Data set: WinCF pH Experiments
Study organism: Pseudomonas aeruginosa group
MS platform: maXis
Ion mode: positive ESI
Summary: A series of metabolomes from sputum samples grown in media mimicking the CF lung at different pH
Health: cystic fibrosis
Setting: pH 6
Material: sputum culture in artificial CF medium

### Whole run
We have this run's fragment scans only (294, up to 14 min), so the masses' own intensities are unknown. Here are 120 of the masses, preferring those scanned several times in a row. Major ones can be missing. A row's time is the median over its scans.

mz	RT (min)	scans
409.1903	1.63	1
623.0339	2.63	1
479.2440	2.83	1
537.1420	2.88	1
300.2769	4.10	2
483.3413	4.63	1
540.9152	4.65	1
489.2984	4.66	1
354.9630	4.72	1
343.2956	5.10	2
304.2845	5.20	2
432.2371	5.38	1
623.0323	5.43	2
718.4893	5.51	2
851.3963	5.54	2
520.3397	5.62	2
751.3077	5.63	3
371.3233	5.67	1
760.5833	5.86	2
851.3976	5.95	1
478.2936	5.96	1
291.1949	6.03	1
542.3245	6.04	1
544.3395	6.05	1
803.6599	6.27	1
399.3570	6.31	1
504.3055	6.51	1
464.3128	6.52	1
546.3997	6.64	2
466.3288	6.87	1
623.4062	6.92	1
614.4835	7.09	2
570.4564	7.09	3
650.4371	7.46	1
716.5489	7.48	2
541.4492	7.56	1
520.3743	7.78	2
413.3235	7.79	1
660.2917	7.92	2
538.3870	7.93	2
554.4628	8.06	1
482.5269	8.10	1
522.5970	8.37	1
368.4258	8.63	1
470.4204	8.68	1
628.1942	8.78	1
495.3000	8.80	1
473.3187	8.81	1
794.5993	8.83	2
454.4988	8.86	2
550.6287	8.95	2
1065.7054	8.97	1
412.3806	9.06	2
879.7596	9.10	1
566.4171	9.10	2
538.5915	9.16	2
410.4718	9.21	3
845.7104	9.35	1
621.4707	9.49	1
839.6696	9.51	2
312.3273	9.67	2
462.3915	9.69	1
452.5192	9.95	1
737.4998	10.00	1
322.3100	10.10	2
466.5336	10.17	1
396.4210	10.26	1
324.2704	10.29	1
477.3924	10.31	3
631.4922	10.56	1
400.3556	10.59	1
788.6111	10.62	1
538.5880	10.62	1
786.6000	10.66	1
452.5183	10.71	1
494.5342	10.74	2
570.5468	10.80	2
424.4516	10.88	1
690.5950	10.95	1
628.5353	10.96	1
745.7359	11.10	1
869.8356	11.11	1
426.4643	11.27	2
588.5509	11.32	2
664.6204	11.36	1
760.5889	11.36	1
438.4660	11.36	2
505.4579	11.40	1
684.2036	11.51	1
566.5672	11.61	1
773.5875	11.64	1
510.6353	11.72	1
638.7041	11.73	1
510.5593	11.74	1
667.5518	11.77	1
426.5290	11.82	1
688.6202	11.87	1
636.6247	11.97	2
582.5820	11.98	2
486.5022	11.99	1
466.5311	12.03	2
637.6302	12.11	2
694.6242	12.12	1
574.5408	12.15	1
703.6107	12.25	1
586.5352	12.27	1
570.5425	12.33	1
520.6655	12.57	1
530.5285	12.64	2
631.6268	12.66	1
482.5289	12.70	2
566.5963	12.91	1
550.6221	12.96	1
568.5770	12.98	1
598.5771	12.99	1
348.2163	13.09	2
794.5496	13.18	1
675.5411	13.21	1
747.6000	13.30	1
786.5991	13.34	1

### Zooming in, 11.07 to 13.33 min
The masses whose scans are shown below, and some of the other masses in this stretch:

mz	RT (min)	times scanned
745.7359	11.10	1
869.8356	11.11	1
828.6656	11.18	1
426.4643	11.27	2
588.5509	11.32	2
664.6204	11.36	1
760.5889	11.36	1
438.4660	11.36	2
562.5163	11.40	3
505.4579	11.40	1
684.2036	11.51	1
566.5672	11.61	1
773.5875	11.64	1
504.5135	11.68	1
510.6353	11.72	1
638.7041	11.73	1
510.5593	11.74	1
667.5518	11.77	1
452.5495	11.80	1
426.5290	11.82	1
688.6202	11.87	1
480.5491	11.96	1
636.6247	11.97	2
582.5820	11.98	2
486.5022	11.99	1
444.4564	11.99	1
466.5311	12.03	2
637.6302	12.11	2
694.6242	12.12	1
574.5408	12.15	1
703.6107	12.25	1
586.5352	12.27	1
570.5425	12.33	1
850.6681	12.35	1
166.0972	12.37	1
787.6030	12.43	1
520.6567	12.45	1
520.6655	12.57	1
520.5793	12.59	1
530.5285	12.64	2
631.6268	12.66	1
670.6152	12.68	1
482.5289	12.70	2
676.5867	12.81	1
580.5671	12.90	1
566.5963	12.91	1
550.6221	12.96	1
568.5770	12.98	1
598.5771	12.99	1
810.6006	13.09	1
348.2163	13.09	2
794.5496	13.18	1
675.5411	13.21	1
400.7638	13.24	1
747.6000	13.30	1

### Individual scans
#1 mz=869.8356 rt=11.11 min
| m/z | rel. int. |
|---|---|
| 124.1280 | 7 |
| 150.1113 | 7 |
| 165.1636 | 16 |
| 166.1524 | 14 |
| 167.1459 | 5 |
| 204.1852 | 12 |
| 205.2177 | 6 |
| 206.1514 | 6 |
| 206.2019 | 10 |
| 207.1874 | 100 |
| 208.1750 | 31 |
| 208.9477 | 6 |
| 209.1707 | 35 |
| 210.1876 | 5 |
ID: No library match. No formula scored well. Small ions: 165.1636 C12H21+, 150.1113 C6H16NO3+.

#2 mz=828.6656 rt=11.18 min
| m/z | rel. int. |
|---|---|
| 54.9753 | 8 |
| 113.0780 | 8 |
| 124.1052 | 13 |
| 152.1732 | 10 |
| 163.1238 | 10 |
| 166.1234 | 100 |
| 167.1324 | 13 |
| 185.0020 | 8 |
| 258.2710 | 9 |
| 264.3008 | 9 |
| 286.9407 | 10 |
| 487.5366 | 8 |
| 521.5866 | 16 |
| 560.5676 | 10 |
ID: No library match. No formula scored well. Small ions: 166.1234 C10H16NO+.

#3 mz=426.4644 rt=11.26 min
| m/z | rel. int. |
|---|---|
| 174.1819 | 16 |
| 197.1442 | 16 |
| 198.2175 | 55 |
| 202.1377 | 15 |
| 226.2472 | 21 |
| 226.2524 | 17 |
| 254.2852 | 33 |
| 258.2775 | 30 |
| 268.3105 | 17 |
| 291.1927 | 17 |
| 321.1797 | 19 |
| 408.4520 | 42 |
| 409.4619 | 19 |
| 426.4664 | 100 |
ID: Tentative composition C28H60NO+. A better scan would help confirm this. Much of the strong signal is not assigned to this ion.

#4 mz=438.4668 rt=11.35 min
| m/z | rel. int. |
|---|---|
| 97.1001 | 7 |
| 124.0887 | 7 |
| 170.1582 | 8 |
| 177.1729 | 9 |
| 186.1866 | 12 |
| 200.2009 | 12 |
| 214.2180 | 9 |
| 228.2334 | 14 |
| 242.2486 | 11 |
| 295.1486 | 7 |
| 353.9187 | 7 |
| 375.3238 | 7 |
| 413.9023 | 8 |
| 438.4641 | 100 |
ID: Tentative composition C29H60NO+.

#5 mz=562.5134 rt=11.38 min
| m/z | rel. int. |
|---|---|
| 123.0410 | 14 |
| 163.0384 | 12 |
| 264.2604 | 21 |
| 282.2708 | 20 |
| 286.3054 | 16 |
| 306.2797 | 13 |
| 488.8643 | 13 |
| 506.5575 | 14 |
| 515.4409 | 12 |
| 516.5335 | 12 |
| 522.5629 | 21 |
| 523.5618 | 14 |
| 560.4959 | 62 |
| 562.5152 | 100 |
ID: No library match. No formula scored well.

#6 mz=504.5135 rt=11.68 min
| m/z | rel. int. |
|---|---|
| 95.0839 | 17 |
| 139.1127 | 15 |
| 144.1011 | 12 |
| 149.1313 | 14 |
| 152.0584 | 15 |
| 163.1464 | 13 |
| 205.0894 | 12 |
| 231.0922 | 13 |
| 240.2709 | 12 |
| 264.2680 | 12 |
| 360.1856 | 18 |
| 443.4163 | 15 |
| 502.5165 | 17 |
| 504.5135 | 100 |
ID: Tentative composition C32H67NNaO+. Another ion of the same compound would help confirm this.

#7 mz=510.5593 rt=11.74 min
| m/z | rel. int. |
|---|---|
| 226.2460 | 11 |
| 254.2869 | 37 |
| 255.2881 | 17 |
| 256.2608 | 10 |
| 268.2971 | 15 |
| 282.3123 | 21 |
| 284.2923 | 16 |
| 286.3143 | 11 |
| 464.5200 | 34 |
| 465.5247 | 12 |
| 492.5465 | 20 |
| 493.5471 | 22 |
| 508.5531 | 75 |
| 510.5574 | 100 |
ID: Ion formula C34H72NO+; adduct and structure open. A better scan would help confirm this. Much of the strong signal is not assigned to this ion.

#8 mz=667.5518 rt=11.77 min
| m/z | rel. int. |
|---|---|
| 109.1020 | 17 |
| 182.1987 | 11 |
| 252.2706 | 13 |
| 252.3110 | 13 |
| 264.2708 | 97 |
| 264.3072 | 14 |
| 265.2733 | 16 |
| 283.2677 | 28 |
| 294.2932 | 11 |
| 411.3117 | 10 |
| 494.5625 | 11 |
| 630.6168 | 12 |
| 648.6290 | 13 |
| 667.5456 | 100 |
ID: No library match. No formula scored well. Small ions: 109.1020 C8H13+.

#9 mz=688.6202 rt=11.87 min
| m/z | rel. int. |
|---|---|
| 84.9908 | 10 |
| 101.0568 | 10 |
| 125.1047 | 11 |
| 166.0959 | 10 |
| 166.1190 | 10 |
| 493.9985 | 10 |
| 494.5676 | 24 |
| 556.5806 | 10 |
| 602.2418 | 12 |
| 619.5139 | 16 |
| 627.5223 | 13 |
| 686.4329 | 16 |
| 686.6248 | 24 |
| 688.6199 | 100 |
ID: Ion formula C42H83NNaO4+; adduct and structure open. Another ion of the same compound would help confirm this.

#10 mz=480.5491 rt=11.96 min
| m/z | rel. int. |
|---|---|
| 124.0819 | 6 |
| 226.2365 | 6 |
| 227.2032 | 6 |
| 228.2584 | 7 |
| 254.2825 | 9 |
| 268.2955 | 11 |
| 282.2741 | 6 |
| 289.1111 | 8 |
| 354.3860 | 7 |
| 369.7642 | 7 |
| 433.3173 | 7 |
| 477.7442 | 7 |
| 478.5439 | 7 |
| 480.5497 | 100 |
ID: Tentative composition C33H70N+. A better scan would help confirm this.

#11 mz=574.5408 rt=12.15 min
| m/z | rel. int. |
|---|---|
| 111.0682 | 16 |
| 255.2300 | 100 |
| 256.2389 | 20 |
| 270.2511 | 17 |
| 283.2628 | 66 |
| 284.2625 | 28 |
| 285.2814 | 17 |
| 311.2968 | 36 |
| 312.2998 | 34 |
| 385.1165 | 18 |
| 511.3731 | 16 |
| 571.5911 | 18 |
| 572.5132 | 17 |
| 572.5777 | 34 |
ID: Tentative composition C34H72NO5+.

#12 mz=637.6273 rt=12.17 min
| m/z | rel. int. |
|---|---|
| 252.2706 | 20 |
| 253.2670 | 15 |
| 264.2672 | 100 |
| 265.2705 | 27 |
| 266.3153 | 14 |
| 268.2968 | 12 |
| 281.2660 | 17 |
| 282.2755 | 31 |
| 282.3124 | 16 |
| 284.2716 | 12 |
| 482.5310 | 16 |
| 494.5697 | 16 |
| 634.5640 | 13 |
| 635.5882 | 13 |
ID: Tentative composition C40H81N2O3+. A better scan would help confirm this. Much of the strong signal is not assigned to this ion.

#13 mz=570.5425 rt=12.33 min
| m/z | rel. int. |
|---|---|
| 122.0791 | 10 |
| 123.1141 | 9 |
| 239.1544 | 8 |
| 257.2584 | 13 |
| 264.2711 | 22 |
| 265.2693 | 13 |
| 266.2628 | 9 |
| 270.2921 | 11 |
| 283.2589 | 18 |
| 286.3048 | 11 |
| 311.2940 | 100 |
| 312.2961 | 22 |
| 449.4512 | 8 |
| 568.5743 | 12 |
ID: Tentative composition C35H72NO4+. A better scan would help confirm this.

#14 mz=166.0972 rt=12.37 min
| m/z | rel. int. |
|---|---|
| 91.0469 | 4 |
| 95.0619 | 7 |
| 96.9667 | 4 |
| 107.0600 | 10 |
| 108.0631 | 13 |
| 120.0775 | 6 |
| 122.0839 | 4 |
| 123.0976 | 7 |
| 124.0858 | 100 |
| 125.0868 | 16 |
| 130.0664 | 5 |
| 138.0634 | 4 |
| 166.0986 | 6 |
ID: Ion C8H12N3O+, likely [M+H]+ of C8H11N3O; structure open. A better scan would help confirm this.
Candidates for C8H11N3O [M+H]+, with the chance of each:
- N-(4,6-dimethylpyrimidin-2-yl)acetamide, CC(=O)Nc1nc(C)cc(C)n1 (0.15)
- not listed (0.85)
Peak formulas, by exact mass:
- 166.0986 = precursor
- 124.0858 = C6H10N3+
- 107.0600 = C6H7N2+

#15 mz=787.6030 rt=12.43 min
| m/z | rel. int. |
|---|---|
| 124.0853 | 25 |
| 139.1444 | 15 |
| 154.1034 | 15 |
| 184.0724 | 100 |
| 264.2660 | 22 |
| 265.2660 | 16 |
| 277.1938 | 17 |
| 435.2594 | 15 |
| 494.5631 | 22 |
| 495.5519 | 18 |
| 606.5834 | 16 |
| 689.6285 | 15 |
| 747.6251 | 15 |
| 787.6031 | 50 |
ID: Tentative composition C44H85NO8P+. What was isolated is the M+1 isotope of that ion.

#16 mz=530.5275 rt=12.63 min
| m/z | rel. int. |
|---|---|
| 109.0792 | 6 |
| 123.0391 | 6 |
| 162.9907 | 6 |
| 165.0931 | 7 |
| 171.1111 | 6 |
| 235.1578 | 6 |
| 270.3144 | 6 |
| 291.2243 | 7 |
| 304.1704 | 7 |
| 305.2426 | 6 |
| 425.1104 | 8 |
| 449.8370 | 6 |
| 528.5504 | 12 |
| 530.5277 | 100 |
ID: Tentative composition C34H69NNaO+. Another ion of the same compound would help confirm this.

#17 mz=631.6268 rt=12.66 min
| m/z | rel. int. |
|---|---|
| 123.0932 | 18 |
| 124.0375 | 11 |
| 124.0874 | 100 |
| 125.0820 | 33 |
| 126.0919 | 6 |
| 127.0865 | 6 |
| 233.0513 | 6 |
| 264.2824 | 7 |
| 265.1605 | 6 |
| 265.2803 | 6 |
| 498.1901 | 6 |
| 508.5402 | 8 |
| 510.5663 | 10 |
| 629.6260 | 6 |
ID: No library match. No formula scored well. Small ions: 126.0919 C7H12NO+.

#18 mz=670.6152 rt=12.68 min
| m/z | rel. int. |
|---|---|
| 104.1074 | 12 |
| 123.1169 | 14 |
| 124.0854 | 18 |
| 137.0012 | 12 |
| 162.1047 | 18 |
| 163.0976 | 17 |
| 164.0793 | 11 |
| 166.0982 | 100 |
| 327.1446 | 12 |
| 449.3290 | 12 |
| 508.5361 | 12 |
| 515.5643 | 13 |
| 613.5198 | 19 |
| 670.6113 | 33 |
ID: Tentative composition C42H81NNaO3+. Another ion of the same compound would help confirm this.

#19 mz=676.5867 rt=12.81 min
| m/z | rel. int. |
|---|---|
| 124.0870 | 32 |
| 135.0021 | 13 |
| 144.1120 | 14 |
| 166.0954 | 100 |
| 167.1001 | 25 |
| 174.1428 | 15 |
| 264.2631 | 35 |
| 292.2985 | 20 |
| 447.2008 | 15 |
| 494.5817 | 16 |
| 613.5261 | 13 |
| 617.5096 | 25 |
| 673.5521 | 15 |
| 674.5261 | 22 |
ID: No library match. No formula scored well. Neutral losses: C3H9N to 617.5096. Small ions: 144.1120 C6H14N3O+.

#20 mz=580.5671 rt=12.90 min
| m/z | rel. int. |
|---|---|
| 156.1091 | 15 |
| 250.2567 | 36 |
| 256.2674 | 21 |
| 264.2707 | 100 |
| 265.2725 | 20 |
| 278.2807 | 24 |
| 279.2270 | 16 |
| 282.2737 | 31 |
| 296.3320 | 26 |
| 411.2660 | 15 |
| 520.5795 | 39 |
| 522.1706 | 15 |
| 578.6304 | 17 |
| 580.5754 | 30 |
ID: Tentative composition C37H74NO3+. Much of the strong signal is not assigned to this ion.

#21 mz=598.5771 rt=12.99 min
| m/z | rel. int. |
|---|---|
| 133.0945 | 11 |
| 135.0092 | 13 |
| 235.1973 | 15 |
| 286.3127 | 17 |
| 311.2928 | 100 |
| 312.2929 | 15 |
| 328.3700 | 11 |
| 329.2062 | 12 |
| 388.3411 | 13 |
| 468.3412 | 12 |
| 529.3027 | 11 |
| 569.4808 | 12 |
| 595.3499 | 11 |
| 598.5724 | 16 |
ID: Tentative composition C37H76NO4+.

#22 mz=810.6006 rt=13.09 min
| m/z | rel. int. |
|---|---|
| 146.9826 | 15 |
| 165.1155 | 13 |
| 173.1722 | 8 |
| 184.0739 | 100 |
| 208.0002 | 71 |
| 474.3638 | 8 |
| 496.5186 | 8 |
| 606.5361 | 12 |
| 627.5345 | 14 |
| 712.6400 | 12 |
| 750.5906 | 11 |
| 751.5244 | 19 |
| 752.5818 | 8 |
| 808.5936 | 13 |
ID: Ion C46H85NO8P+, likely [M+H]+ of C46H84NO8P; structure open. Likely class: Glycerophospholipids.
Peak formulas, by exact mass:
- 751.5244 = C43H76O8P+
- 627.5345 = C41H71O4+
- 208.0002 = C5H7NO6P+
- 184.0739 = C5H15NO4P+
- 165.1155 = C10H15NO+•

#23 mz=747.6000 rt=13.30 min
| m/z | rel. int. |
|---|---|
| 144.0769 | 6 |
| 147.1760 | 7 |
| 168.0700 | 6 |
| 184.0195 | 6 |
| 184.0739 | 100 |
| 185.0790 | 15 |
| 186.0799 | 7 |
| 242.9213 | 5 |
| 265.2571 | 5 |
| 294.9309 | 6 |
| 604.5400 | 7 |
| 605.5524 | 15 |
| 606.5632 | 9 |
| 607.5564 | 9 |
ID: Tentative composition C41H84N2O7P+.
Peak formulas, by exact mass:
- 604.5400 = C35H75NO4P+
- 184.0739 = C5H15NO4P+

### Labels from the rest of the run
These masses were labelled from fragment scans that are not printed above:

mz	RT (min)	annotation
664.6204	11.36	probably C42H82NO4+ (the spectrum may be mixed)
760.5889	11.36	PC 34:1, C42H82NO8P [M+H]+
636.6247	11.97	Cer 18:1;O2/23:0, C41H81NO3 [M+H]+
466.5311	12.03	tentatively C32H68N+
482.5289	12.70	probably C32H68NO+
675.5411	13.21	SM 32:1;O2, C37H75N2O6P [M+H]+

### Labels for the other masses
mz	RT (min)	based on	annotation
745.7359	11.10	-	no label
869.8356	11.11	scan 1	no label
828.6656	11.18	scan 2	no label
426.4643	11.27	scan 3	tentatively C28H60NO+ (the spectrum may be mixed)
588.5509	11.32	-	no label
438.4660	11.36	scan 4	tentatively C29H60NO+
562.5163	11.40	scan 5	no label
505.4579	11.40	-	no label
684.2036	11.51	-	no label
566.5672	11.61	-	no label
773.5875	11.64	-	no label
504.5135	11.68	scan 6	tentatively C32H67NNaO+
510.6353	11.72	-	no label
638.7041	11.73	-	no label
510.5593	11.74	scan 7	probably C34H72NO+ (the spectrum may be mixed)
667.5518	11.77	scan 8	no label
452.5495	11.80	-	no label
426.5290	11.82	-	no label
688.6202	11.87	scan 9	probably C42H83NNaO4+
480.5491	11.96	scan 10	tentatively C33H70N+
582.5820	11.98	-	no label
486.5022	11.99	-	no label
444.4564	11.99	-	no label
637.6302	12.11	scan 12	tentatively C40H81N2O3+ (the spectrum may be mixed)
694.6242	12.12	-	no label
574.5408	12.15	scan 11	tentatively C34H72NO5+
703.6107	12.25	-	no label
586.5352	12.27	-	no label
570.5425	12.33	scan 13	tentatively C35H72NO4+
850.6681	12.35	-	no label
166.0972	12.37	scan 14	probably C8H11N3O [M+H]+
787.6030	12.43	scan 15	perhaps an isotope peak of C44H85NO8P+
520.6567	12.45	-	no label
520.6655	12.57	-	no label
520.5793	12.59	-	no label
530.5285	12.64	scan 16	tentatively C34H69NNaO+
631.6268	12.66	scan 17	no label
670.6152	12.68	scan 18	tentatively C42H81NNaO3+
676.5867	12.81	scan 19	no label
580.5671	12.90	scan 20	tentatively C37H74NO3+ (the spectrum may be mixed)
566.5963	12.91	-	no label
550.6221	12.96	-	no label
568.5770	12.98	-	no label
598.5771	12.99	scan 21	tentatively C37H76NO4+
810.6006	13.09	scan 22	probably C46H84NO8P [M+H]+
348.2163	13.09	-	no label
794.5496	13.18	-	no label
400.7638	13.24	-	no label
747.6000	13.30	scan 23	tentatively C41H84N2O7P+